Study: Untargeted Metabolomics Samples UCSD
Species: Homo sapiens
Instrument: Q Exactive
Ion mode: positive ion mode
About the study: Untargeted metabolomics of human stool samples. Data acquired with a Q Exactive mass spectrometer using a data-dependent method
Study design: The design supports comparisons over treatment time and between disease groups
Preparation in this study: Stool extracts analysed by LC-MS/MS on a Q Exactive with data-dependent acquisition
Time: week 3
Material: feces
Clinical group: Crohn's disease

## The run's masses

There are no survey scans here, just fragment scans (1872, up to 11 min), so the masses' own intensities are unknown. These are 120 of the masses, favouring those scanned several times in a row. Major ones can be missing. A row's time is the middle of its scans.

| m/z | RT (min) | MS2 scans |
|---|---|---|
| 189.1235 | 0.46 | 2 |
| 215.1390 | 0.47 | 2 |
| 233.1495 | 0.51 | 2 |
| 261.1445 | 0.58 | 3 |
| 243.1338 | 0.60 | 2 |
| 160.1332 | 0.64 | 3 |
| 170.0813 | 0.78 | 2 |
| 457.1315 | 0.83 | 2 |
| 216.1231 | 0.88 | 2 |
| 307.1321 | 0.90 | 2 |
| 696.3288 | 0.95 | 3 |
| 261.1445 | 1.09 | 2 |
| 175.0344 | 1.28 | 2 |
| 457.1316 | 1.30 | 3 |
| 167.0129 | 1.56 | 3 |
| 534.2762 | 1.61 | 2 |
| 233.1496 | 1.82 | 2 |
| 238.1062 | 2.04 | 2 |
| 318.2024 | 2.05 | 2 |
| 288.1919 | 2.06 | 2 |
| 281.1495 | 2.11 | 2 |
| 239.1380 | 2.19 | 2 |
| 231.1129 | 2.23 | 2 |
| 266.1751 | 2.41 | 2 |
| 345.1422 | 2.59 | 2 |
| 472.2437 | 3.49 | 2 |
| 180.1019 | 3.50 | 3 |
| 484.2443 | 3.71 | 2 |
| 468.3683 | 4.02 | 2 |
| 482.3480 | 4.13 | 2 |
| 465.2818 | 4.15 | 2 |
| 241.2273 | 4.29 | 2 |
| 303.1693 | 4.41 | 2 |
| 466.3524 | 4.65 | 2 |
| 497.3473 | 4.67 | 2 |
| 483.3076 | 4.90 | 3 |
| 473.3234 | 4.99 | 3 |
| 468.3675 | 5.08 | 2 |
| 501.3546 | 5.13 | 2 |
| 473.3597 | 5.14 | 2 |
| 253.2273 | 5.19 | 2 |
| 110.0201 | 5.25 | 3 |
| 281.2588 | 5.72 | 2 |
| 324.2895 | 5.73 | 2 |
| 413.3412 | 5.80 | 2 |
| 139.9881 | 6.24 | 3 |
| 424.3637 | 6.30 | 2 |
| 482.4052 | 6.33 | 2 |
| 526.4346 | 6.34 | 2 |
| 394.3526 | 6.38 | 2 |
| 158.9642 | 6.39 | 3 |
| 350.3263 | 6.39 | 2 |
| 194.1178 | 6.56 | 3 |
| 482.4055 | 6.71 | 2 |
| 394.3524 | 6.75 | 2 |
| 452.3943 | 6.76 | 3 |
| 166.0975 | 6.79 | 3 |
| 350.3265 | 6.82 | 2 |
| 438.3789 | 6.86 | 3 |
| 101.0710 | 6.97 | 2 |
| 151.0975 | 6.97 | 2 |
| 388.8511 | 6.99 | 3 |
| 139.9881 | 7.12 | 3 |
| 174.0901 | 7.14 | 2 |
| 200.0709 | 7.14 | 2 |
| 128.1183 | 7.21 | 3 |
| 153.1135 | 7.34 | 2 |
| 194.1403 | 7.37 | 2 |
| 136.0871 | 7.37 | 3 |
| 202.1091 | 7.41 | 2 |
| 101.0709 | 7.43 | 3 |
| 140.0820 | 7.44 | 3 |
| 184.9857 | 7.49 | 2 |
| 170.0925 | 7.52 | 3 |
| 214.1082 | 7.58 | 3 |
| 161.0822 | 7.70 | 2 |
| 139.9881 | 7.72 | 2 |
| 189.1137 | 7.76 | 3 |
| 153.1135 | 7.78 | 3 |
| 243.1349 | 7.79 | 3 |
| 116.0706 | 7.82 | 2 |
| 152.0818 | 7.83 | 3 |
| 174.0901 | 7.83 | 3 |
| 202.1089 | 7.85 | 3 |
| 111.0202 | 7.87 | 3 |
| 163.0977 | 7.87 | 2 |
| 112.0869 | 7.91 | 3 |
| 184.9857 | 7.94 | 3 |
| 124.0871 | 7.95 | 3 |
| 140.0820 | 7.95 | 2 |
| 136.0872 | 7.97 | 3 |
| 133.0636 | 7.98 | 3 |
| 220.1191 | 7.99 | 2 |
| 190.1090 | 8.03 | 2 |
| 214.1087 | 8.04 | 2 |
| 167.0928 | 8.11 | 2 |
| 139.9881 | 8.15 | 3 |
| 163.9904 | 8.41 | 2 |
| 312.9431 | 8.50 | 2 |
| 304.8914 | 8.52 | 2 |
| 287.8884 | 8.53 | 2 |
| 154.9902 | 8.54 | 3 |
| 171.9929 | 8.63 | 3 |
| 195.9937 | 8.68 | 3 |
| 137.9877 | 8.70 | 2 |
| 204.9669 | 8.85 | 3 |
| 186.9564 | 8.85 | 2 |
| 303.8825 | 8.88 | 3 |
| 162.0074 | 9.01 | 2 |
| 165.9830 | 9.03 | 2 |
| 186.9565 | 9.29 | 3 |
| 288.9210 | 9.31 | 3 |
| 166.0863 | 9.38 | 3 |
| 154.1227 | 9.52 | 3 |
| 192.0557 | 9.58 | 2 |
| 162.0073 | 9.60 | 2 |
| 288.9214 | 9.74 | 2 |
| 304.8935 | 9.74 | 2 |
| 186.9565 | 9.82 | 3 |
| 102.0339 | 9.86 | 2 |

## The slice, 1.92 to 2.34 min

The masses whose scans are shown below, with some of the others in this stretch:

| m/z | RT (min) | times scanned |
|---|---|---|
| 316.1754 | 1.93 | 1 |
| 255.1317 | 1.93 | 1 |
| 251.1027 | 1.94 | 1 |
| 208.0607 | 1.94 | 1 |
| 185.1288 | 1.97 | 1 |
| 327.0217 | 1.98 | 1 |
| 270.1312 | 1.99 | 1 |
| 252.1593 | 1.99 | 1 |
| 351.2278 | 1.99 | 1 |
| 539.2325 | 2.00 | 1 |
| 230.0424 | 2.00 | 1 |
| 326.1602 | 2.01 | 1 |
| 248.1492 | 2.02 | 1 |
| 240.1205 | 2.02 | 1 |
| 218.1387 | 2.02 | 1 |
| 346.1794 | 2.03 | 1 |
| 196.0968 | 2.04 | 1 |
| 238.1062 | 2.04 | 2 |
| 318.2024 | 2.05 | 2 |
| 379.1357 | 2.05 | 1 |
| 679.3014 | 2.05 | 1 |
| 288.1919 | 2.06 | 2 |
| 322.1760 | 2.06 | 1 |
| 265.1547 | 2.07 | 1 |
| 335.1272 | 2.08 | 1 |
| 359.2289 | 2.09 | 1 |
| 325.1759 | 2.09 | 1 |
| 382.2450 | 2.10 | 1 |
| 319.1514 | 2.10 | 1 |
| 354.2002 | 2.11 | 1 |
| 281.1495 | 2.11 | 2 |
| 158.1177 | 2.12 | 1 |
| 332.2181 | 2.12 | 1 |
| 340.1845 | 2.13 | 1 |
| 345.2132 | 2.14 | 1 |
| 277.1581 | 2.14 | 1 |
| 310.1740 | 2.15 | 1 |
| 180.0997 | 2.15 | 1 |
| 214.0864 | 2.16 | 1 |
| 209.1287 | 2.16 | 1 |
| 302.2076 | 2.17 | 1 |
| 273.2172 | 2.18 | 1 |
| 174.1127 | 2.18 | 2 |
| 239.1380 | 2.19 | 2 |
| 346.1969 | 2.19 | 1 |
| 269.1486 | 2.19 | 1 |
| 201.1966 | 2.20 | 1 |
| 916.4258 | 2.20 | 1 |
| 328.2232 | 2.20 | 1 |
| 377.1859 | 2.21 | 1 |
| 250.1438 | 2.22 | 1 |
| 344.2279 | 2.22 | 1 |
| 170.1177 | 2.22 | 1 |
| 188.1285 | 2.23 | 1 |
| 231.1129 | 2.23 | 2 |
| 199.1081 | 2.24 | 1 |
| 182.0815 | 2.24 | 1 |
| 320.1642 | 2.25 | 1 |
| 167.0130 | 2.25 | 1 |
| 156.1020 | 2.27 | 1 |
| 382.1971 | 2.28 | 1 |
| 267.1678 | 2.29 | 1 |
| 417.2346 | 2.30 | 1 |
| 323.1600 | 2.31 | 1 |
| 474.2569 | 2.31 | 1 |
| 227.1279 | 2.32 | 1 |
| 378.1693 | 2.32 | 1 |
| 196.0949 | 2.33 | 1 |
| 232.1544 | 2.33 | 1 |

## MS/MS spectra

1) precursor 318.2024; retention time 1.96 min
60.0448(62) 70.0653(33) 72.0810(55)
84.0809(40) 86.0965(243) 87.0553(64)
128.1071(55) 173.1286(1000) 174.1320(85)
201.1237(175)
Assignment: C14H28N3O5+; most likely C14H27N3O5 as [M+H]+. No structure assigned. Estimated probability 0.99. Class: Carboxylic acids and derivatives.
Possible structures for C14H27N3O5 [M+H]+ (probability): Ser-Ile-Val, CCC(C)C(NC(=O)C(N)CO)C(=O)NC(C(=O)O)C(C)C: 35%; Ser-Leu-Val, CC(C)CC(NC(=O)C(N)CO)C(=O)NC(C(=O)O)C(C)C: 11%; not listed: 54%
Peak assignments: 60.0448 C2H6NO+; 72.0810 C4H10N+; 84.0809 C5H10N+; 86.0965 C5H12N+; 87.0553 C3H7N2O+; 128.1071 C7H14NO+ (C7H14N2O4 lost); 173.1286 C8H17N2O2+ (C6H11NO3 lost); 201.1237 C9H17N2O3+ (C5H11NO2 lost)

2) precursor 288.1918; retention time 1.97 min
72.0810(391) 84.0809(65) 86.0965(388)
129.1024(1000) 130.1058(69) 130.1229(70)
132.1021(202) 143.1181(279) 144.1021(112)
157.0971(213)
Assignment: C13H26N3O4+; most likely C13H25N3O4 as [M+H]+. No structure assigned. Estimated probability 0.95. Class: Carboxylic acids and derivatives.
Possible structures for C13H25N3O4 [M+H]+ (probability): Gly-Val-Leu, CC(C)CC(NC(=O)C(NC(=O)CN)C(C)C)C(=O)O: 32%; Gly-Val-Ile, CCC(C)C(NC(=O)C(NC(=O)CN)C(C)C)C(=O)O: 7%; not listed: 61%
Peak assignments: 72.0810 C4H10N+; 84.0809 C5H10N+; 86.0965 C5H12N+; 129.1024 C6H13N2O+ (C7H13NO3 lost); 130.1229 C7H16NO+ (C6H10N2O3 lost); 132.1021 C6H14NO2+ (C7H12N2O2 lost); 143.1181 C7H15N2O+ (C6H11NO3 lost); 144.1021 C7H14NO2+ (C6H12N2O2 lost); 157.0971 C7H13N2O2+ (C6H13NO2 lost)

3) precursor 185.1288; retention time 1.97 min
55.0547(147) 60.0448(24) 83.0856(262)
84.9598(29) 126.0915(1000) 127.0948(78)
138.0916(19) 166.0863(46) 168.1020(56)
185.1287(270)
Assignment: C9H17N2O2+; most likely C9H16N2O2 as [M+H]+. No structure assigned. Estimated probability 0.77.
Peak assignments: 55.0547 C4H7+ (C5H10N2O2 lost); 83.0856 C6H11+ (C3H6N2O2 lost); 126.0915 C7H12NO+ (C2H5NO lost); 168.1020 C9H14NO2+ (NH3 lost); 185.1287 precursor

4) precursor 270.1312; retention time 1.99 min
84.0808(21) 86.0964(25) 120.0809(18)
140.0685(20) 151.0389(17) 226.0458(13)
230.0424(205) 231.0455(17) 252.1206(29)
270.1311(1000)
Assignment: The ion is C11H21NNaO5+. This ion alone may not settle the call.

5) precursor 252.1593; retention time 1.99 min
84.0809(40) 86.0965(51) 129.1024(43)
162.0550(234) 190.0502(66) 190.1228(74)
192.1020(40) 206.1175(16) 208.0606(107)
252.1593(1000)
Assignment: Small ions: 129.1024 C6H13N2O+, 86.0965 C5H12N+, 84.0809 C5H10N+. Commonly read as 86.0965 (leucine or isoleucine immonium), 84.0809 (lysine or pipecolate immonium), though other structures fit. No formula scored well. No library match.

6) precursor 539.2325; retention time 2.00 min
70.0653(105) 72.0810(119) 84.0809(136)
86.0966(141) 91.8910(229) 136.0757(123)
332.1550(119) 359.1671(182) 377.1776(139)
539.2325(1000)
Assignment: Small ions: 136.0757 C8H10NO+, 86.0966 C5H12N+, 84.0809 C5H10N+, 72.0810 C4H10N+, 70.0653 C4H8N+. Commonly read as 136.0757 (tyrosine immonium), 86.0966 (leucine or isoleucine immonium), 84.0809 (lysine or pipecolate immonium), though other structures fit. No formula scored well. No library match.

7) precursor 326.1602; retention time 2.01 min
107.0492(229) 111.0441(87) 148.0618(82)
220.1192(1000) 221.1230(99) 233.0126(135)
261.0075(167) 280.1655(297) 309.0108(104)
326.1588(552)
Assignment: Small ions: 148.0618 C6H6N5+, 111.0441 C6H7O2+, 107.0492 C7H7O+. No formula scored well. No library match.

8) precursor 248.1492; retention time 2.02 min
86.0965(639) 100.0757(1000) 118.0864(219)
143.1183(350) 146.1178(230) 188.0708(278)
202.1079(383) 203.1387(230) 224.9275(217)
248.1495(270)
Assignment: C11H22NO5+; most likely C11H21NO5 as [M+H]+. No structure assigned. Estimated probability 0.81.
Peak assignments: 86.0965 C5H12N+ (C6H10O5 lost); 100.0757 C5H10NO+ (C6H12O4 lost); 118.0864 C5H12NO2+ (C6H10O3 lost); 146.1178 C7H16NO2+ (C4H6O3 lost); 202.1079 C9H16NO4+ (C2H6O lost); 248.1495 precursor

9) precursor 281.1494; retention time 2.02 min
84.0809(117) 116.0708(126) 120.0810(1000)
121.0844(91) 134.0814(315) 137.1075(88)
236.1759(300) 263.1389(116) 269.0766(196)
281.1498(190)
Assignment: C14H21N2O4+; most likely C14H20N2O4 as [M+H]+. No structure assigned. Estimated probability 0.94.
Possible structures for C14H20N2O4 [M+H]+ (probability): COC(=O)C(NC(=O)C(N)Cc1ccccc1)C(C)O (in silico): 21%; not listed: 79%
Peak assignments: 84.0809 C5H10N+ (C9H11NO4 lost); 116.0708 C5H10NO2+ (C9H11NO2 lost); 120.0810 C8H10N+ (C6H11NO4 lost); 134.0814 C5H12NO3+ (C9H9NO lost); 137.1075 C8H13N2+ (C6H8O4 lost); 263.1389 C14H19N2O3+ (H2O lost); 281.1498 precursor

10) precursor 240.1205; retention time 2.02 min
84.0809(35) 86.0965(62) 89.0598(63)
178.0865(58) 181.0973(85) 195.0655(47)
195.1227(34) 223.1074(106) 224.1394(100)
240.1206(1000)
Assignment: The ion is C10H19NNaO4+. This ion alone may not settle the call.

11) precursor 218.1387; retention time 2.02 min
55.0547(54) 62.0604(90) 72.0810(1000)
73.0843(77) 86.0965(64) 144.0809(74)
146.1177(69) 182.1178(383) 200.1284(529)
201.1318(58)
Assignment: The ion is C10H20NO4+. Estimated probability 1.00.
Peak assignments: 55.0547 C4H7+ (C6H13NO4 lost); 62.0604 C2H8NO+ (C8H12O3 lost); 72.0810 C4H10N+ (C6H10O4 lost); 86.0965 C5H12N+ (C5H8O4 lost); 146.1177 C7H16NO2+ (C3H4O2 lost); 182.1178 C10H16NO2+ (2 H2O lost); 200.1284 C10H18NO3+ (H2O lost)

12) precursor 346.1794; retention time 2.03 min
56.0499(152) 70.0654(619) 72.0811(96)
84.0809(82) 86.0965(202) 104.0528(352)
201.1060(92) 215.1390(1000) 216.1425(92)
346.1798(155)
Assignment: C15H28N3O4S+; most likely C15H27N3O4S as [M+H]+. No structure assigned. Estimated probability 0.97.
Possible structures for C15H27N3O4S [M+H]+ (probability): Met-Pro-Val, CSCCC(N)C(=O)N1CCCC1C(=O)NC(C(=O)O)C(C)C: 32%; not listed: 68%
Peak assignments: 56.0499 C3H6N+; 70.0654 C4H8N+; 72.0811 C4H10N+; 84.0809 C5H10N+; 86.0965 C5H12N+; 104.0528 C4H10NS+; 201.1060 C9H17N2OS+ (C6H11NO3 lost); 215.1390 C10H19N2O3+ (C5H9NOS lost); 346.1798 precursor

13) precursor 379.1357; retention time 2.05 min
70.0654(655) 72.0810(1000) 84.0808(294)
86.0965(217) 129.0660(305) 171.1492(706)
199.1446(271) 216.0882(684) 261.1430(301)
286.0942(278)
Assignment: Best ion formula, uncertain: C15H19N6O6+. This spectrum alone may not be enough to confirm it. Estimated probability 0.66.
Possible structures for C15H18N6O6 [M+H]+ (probability): COC(=O)NC(C(=O)O)C(O)Cc1c(C)nc2n(C)c3nc[nH]c3c(=O)n12 (in silico): 14%; not listed: 86%
Peak assignments: 70.0654 C4H8N+; 72.0810 C4H10N+; 84.0808 C5H10N+; 86.0965 C5H12N+; 129.0660 C5H9N2O2+; 216.0882 C10H10N5O+ (C5H9NO5 lost); 286.0942 C13H12N5O3+ (C2H7NO3 lost)

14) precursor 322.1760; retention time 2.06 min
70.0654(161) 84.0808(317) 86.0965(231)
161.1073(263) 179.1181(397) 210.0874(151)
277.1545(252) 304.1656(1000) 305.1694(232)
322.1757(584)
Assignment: C16H24N3O4+; most likely C16H23N3O4 as [M+H]+. No structure assigned. Estimated probability 0.89.
Peak assignments: 70.0654 C4H8N+; 84.0808 C5H10N+; 86.0965 C5H12N+; 161.1073 C10H13N2+ (C6H11NO4 lost); 179.1181 C10H15N2O+ (C6H9NO3 lost); 210.0874 C9H12N3O3+ (C7H12O lost); 277.1545 C15H21N2O3+ (CH3NO lost); 304.1656 C16H22N3O3+ (H2O lost); 322.1757 precursor

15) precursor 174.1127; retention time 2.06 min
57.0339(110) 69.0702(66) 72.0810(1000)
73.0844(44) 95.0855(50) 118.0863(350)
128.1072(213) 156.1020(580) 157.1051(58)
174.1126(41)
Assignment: C8H16NO3+; most likely C8H15NO3 as [M+H]+. No structure assigned. Estimated probability 0.94.
Peak assignments: 57.0339 C3H5O+ (C5H11NO2 lost); 69.0702 C5H9+ (C3H7NO3 lost); 72.0810 C4H10N+ (C4H6O3 lost); 95.0855 C7H11+ (CH5NO3 lost); 118.0863 C5H12NO2+ (C3H4O lost); 128.1072 C7H14NO+ (CH2O2 lost); 156.1020 C8H14NO2+ (H2O lost); 174.1126 precursor

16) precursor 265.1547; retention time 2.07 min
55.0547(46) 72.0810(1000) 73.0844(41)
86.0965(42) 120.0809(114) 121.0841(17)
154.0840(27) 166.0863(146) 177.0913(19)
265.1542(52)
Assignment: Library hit: Valylphenylalanine; C14H20N2O3; [M+H]+; c1ccccc1CC(NC(=O)C(N)C(C)C)C(=O)O. (Organic acids and derivatives / Carboxylic acids and derivatives).
Peak assignments: 55.0547 C4H7+; 72.0810 C4H10N+ valine immonium; 86.0965 C5H12N+ (C9H9NO3 lost); 120.0809 C8H10N+ phenylalanine immonium; 166.0863 C9H12NO2+ (*NC(Cc1ccccc1)C(=O)O); 265.1542 precursor

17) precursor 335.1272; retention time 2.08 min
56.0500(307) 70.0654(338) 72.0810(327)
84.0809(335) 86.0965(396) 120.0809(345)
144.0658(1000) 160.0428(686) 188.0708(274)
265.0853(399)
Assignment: Best ion formula, uncertain: C13H23N2O6S+. Estimated probability 0.57.
Peak assignments: 56.0500 C3H6N+; 70.0654 C4H8N+; 72.0810 C4H10N+; 84.0809 C5H10N+; 86.0965 C5H12N+; 120.0809 C8H10N+; 144.0658 C6H10NO3+ (C7H13NO3S lost); 160.0428 C6H10NO2S+ (C7H13NO4 lost); 188.0708 C11H10NO2+; 265.0853 C9H17N2O5S+ (C4H6O lost)

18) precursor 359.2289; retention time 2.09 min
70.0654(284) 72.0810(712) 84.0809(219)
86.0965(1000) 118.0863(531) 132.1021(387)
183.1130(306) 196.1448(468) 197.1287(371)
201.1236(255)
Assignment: C16H31N4O5+; most likely C16H30N4O5 as [M+H]+. No structure assigned. Estimated probability 0.95.
Possible structures for C16H30N4O5 [M+H]+ (probability): Gln-Leu-Val, CC(C)CC(NC(=O)C(N)CCC(N)=O)C(=O)NC(C(=O)O)C(C)C: 12%; Gln-Ile-Val, CCC(C)C(NC(=O)C(N)CCC(N)=O)C(=O)NC(C(=O)O)C(C)C: 8%; not listed: 80%
Peak assignments: 70.0654 C4H8N+; 72.0810 C4H10N+; 84.0809 C5H10N+; 86.0965 C5H12N+; 118.0863 C5H12NO2+; 132.1021 C6H14NO2+; 183.1130 C9H15N2O2+ (C7H16N2O3 lost); 196.1448 C10H18N3O+ (C6H13NO4 lost); 197.1287 C10H17N2O2+ (C6H14N2O3 lost); 201.1236 C9H17N2O3+ (C7H14N2O2 lost)

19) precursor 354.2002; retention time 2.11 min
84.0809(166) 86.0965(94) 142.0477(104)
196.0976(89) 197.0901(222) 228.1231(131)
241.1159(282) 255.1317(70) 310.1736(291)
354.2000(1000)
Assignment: C15H29N3NaO5+; most likely C15H29N3O5 as [M+Na]+. No structure assigned. Estimated probability 0.91.
Peak assignments: 84.0809 C5H10N+; 86.0965 C5H12N+; 142.0477 C4H9NNaO3+; 196.0976 C10H14NO3+; 197.0901 C7H14N2NaO3+ (C8H15NO2 lost); 228.1231 C11H18NO4+ (C4H11N2NaO lost); 241.1159 C9H18N2NaO4+ (C6H11NO lost); 255.1317 C10H20N2NaO4+ (C5H9NO lost); 310.1736 C13H25N3NaO4+ (C2H4O lost); 354.2000 precursor

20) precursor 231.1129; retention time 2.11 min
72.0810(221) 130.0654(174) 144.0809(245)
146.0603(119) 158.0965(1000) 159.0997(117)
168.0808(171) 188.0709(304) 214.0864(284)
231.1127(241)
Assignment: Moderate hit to Tetrahydroharman-3-carboxylic acid, CC1NC(C(=O)O)Cc2c1[nH]c1ccccc21; C13H14N2O2 as [M+H]+. The formula is firmer than the structure.
Peak assignments: 130.0654 C9H8N+ (C4H7NO2 lost); 144.0809 C10H10N+ (C3H5NO2 lost); 146.0603 C9H8NO+ (C4H7NO lost); 158.0965 C11H12N+ (C2H3NO2 lost); 168.0808 C12H10N+ (CH5NO2 lost); 188.0709 C11H10NO2+ (C2H5N lost); 214.0864 C13H12NO2+ (NH3 lost); 231.1127 precursor

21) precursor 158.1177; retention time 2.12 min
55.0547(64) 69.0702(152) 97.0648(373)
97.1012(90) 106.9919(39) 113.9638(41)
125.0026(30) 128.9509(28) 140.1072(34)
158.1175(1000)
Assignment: The ion is C8H16NO2+. Estimated probability 1.00.
Peak assignments: 55.0547 C4H7+ (C4H9NO2 lost); 69.0702 C5H9+ (C3H7NO2 lost); 97.0648 C6H9O+ (C2H7NO lost); 97.1012 C7H13+ (CH3NO2 lost); 140.1072 C8H14NO+ (H2O lost); 158.1175 precursor

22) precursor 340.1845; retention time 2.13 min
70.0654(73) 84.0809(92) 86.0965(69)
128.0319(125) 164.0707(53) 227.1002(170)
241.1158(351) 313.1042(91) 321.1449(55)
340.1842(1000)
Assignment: C14H27N3NaO5+; most likely C14H27N3O5 as [M+Na]+. No structure assigned. Estimated probability 0.96.
Peak assignments: 70.0654 C4H8N+; 84.0809 C5H10N+; 86.0965 C5H12N+; 128.0319 C3H7NNaO3+; 164.0707 C9H10NO2+; 227.1002 C8H16N2NaO4+ (C6H11NO lost); 241.1158 C9H18N2NaO4+ (C5H9NO lost); 340.1842 precursor

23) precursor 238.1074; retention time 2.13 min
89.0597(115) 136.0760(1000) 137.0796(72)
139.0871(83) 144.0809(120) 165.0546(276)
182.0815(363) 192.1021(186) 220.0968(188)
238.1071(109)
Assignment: [M+H]+ of C12H15NO4; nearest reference CCC(=O)NC(Cc1ccc(O)cc1)C(=O)O, or a close isomer.
Peak assignments: 89.0597 C4H9O2+ (C8H7NO2 lost); 136.0760 C8H10NO+ (C4H6O3 lost); 165.0546 C9H9O3+ (C3H7NO lost); 182.0815 C9H12NO3+ (C3H4O lost); 192.1021 C11H14NO2+ (CH2O2 lost); 220.0968 C12H14NO3+ (H2O lost); 238.1071 precursor

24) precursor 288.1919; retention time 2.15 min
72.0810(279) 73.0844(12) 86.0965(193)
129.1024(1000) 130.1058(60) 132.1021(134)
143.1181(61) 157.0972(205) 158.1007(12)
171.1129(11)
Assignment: C13H26N3O4+; most likely C13H25N3O4 as [M+H]+. No structure assigned. Estimated probability 1.00. Class: Carboxylic acids and derivatives.
Possible structures for C13H25N3O4 [M+H]+ (probability): Gly-Val-Leu, CC(C)CC(NC(=O)C(NC(=O)CN)C(C)C)C(=O)O: 32%; Gly-Val-Ile, CCC(C)C(NC(=O)C(NC(=O)CN)C(C)C)C(=O)O: 7%; not listed: 61%
Peak assignments: 72.0810 C4H10N+; 86.0965 C5H12N+; 129.1024 C6H13N2O+ (C7H13NO3 lost); 132.1021 C6H14NO2+ (C7H12N2O2 lost); 143.1181 C7H15N2O+ (C6H11NO3 lost); 157.0972 C7H13N2O2+ (C6H13NO2 lost)

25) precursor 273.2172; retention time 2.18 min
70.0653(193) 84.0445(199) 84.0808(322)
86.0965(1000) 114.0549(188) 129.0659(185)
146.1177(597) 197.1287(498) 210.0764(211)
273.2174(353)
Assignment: Best ion formula, uncertain: C14H29N2O3+. This ion alone may not settle the call. Estimated probability 0.52.
Peak assignments: 70.0653 C4H8N+; 84.0445 C4H6NO+ (C10H23NO2 lost); 84.0808 C5H10N+ (C9H19NO3 lost); 86.0965 C5H12N+ (C9H17NO3 lost); 114.0549 C5H8NO2+ (C9H21NO lost); 129.0659 C5H9N2O2+ (C9H20O lost); 146.1177 C7H16NO2+ (C7H13NO lost); 273.2174 precursor

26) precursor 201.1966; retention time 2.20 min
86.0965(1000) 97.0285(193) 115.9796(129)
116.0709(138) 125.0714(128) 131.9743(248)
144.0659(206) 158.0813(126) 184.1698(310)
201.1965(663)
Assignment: Best ion formula, uncertain: C11H25N2O+.

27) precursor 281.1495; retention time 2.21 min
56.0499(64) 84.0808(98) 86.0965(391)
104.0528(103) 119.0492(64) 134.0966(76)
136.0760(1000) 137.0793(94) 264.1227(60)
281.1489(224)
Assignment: C14H20N2O4, [M+H]+: Tyrosyl-Valine or an isomer (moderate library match). CC(C)C(NC(=O)C(N)Cc1ccc(O)cc1)C(=O)O.
Peak assignments: 84.0808 C5H10N+ (C9H11NO4 lost); 86.0965 C5H12N+ (C9H9NO4 lost); 119.0492 C8H7O+ (C6H14N2O3 lost); 136.0760 C8H10NO+ (C6H11NO3 lost); 264.1227 C14H18NO4+ (NH3 lost); 281.1489 precursor

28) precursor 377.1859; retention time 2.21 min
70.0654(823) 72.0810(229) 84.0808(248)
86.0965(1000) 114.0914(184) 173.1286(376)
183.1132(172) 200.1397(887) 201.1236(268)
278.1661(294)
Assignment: C15H29N4O5S+; most likely C15H28N4O5S as [M+H]+. No structure assigned. This scan alone may not settle the call. Estimated probability 0.73.
Peak assignments: 70.0654 C4H8N+; 72.0810 C4H10N+; 84.0808 C5H10N+; 86.0965 C5H12N+; 114.0914 C6H12NO+; 173.1286 C8H17N2O2+; 183.1132 C9H15N2O2+ (C6H14N2O3S lost); 200.1397 C9H18N3O2+ (C6H11NO3S lost); 201.1236 C9H17N2O3+ (C6H12N2O2S lost)

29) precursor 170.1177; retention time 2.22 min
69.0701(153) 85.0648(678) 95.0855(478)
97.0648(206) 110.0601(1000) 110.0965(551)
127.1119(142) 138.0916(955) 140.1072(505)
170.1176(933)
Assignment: C9H16NO2+; most likely C9H15NO2 as [M+H]+. No structure assigned. Estimated probability 0.84.
Peak assignments: 69.0701 C5H9+ (C4H7NO2 lost); 85.0648 C5H9O+ (C4H7NO lost); 95.0855 C7H11+ (C2H5NO2 lost); 97.0648 C6H9O+ (C3H7NO lost); 110.0601 C6H8NO+ (C3H8O lost); 110.0965 C7H12N+ (C2H4O2 lost); 127.1119 C8H15O+ (HNCO lost); 138.0916 C8H12NO+ (CH4O lost); 140.1072 C8H14NO+ (CH2O lost); 170.1176 precursor

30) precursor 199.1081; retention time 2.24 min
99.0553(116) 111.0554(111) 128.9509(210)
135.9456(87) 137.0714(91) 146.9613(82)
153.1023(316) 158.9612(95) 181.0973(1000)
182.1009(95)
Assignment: Best ion formula, uncertain: C9H15N2O3+. This ion alone may not settle the call. Estimated probability 0.62.
Peak assignments: 99.0553 C4H7N2O+ (C5H8O2 lost); 111.0554 C5H7N2O+ (C4H8O2 lost); 137.0714 C7H9N2O+ (C2H6O2 lost); 153.1023 C8H13N2O+ (CH2O2 lost); 181.0973 C9H13N2O2+ (H2O lost)

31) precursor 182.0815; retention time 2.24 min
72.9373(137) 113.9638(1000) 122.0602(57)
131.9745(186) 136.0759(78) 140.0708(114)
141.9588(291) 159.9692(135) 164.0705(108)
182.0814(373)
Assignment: Best ion formula, uncertain: C9H12NO3+. Some main peaks are unassigned, so the spectrum may be mixed.

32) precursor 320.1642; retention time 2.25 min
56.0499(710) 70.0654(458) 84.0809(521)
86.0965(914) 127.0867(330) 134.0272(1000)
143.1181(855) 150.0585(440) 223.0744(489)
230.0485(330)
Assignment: C13H26N3O4S+; most likely C13H25N3O4S as [M+H]+. No structure assigned. Estimated probability 0.97.
Peak assignments: 56.0499 C3H6N+; 70.0654 C4H8N+; 84.0809 C5H10N+; 86.0965 C5H12N+; 127.0867 C6H11N2O+ (C7H15NO3S lost); 134.0272 C4H8NO2S+ (C9H18N2O2 lost); 143.1181 C7H15N2O+ (C6H11NO3S lost); 150.0585 C5H12NO2S+ (C8H14N2O2 lost); 223.0744 C7H15N2O4S+ (C6H11N lost)

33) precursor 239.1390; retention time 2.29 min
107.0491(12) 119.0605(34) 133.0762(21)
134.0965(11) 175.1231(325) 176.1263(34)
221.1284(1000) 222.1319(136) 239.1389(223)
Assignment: C12H19N2O3+; most likely C12H18N2O3 as [M+H]+. No structure assigned. Estimated probability 0.83.
Peak assignments: 175.1231 C11H15N2+ (CH2O2 + H2O lost); 221.1284 C12H17N2O2+ (H2O lost); 239.1389 precursor

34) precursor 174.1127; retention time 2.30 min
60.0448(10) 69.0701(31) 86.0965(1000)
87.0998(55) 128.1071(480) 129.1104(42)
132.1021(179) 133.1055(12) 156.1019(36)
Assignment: Putatively N-acetyl-l-leucine (C8H15NO3, [M+H]+): CC(=O)NC(CC(C)C)C(=O)O The spectrum does not separate it from N-Acetyl-D-allo-isoleucine (CCC(C)C(NC(C)=O)C(=O)O). (Organic acids and derivatives > Carboxylic acids and derivatives).
Peak assignments: 86.0965 C5H12N+ (C3H4O3 lost); 128.1071 C7H14NO+ (CH2O2 lost); 132.1021 C6H14NO2+ (C2H2O lost); 156.1019 C8H14NO2+ (H2O lost)

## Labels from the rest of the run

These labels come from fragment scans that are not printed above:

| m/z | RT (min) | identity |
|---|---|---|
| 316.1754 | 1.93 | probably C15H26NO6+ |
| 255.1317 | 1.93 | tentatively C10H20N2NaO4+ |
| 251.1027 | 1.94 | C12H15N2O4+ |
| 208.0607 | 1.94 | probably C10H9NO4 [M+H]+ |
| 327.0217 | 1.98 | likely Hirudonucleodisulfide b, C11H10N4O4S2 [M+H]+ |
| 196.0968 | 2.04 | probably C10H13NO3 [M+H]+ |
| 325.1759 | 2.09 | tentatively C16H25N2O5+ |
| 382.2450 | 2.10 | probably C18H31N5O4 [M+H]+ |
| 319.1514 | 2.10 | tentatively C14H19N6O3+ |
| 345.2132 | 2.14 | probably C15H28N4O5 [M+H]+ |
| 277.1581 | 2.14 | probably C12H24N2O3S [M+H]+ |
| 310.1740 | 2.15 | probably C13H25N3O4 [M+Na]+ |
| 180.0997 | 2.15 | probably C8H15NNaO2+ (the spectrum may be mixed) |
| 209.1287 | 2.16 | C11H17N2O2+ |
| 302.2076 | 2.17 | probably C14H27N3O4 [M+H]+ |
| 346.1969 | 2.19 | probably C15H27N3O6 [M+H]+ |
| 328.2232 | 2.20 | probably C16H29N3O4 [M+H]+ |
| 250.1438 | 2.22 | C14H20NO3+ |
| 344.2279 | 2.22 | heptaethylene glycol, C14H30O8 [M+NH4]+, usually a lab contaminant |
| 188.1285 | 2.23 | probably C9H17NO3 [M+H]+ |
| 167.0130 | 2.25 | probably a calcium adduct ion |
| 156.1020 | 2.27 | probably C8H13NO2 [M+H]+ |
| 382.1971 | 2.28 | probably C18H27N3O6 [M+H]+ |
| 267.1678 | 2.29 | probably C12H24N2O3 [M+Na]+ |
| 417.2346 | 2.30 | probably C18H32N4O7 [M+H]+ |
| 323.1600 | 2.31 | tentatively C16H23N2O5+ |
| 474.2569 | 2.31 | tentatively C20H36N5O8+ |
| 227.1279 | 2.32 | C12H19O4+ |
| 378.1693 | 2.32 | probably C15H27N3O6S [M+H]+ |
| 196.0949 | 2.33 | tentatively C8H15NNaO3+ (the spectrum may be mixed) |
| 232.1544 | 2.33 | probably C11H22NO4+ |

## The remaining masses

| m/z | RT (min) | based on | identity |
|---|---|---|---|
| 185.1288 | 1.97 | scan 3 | probably C9H16N2O2 [M+H]+ |
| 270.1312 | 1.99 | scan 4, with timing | probably [M+Na]+ of the molecule that gives 248.1492 (C11H21NO5) |
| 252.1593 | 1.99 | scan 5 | unknown |
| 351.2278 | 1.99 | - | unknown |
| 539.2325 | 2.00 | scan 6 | unknown |
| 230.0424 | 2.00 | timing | probably [M+Na]+ of the molecule that gives 208.0607 (C10H9NO4) |
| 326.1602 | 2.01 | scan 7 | unknown |
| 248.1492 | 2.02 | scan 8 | probably C11H21NO5 [M+H]+ |
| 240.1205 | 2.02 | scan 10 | probably C10H19NNaO4+ |
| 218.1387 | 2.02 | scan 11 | C10H20NO4+ |
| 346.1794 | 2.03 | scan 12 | probably C15H27N3O4S [M+H]+ |
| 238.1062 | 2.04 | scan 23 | tentatively CCC(=O)NC(Cc1ccc(O)cc1)C(=O)O or an isomer, C12H15NO4 [M+H]+ |
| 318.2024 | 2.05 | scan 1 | probably C14H27N3O5 [M+H]+ |
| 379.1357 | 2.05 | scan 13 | tentatively C15H19N6O6+ |
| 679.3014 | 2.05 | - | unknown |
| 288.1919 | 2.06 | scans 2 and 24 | probably C13H25N3O4 [M+H]+ |
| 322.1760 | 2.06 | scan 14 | probably C16H23N3O4 [M+H]+ |
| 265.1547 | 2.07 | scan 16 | putatively Valylphenylalanine, C14H20N2O3 [M+H]+ |
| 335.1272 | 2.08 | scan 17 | tentatively C13H23N2O6S+ |
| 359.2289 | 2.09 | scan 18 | probably C16H30N4O5 [M+H]+ |
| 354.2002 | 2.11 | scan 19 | probably C15H29N3O5 [M+Na]+ |
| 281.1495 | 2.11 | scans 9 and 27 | tentatively Tyrosyl-Valine or an isomer, C14H20N2O4 [M+H]+ |
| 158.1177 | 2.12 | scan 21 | C8H16NO2+ |
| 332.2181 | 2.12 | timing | probably [M+H]+ of the molecule that gives 354.2002 (C15H29N3O5) |
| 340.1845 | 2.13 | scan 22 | probably C14H27N3O5 [M+Na]+ |
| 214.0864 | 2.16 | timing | probably [M+H-NH3]+ of the molecule that gives 231.1129 (tentatively Tetrahydroharman-3-carboxylic acid or an isomer) |
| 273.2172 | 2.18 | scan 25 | tentatively C14H29N2O3+ |
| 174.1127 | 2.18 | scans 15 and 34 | putatively N-acetyl-l-leucine or an isomer, C8H15NO3 [M+H]+ |
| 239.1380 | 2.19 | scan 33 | probably C12H18N2O3 [M+H]+ |
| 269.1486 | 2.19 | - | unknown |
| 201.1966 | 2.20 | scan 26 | tentatively C11H25N2O+ |
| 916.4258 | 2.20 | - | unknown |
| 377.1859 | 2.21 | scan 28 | probably C15H28N4O5S [M+H]+ |
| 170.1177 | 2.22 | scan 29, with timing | probably [M+H-H2O]+ of the molecule that gives 188.1285 (C9H17NO3) |
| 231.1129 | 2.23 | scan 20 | tentatively Tetrahydroharman-3-carboxylic acid or an isomer, C13H14N2O2 [M+H]+ |
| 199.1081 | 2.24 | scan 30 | tentatively C9H15N2O3+ |
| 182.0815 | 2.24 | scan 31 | tentatively C9H12NO3+ (the spectrum may be mixed) |
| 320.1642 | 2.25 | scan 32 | probably C13H25N3O4S [M+H]+ |

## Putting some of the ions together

- At 1.94 min, 2 masses probably come from one molecule, C10H9NO4: 208.0607 [M+H]+ and 230.0424 [M+Na]+.
- At 2.02 min, 2 masses probably come from one molecule, C11H21NO5: 248.1492 [M+H]+ and 270.1312 [M+Na]+.
- At 2.11 min, 2 masses probably come from one molecule, C15H29N3O5: 354.2002 [M+Na]+ and 332.2181 [M+H]+.
- At 2.23 min, 2 masses probably come from one molecule, C9H17NO3: 188.1285 [M+H]+ and 170.1177 [M+H-H2O]+.
- At 2.23 min, 2 masses probably come from one molecule, tentatively Tetrahydroharman-3-carboxylic acid or an isomer (C13H14N2O2): 231.1129 [M+H]+ and 214.0864 [M+H-NH3]+.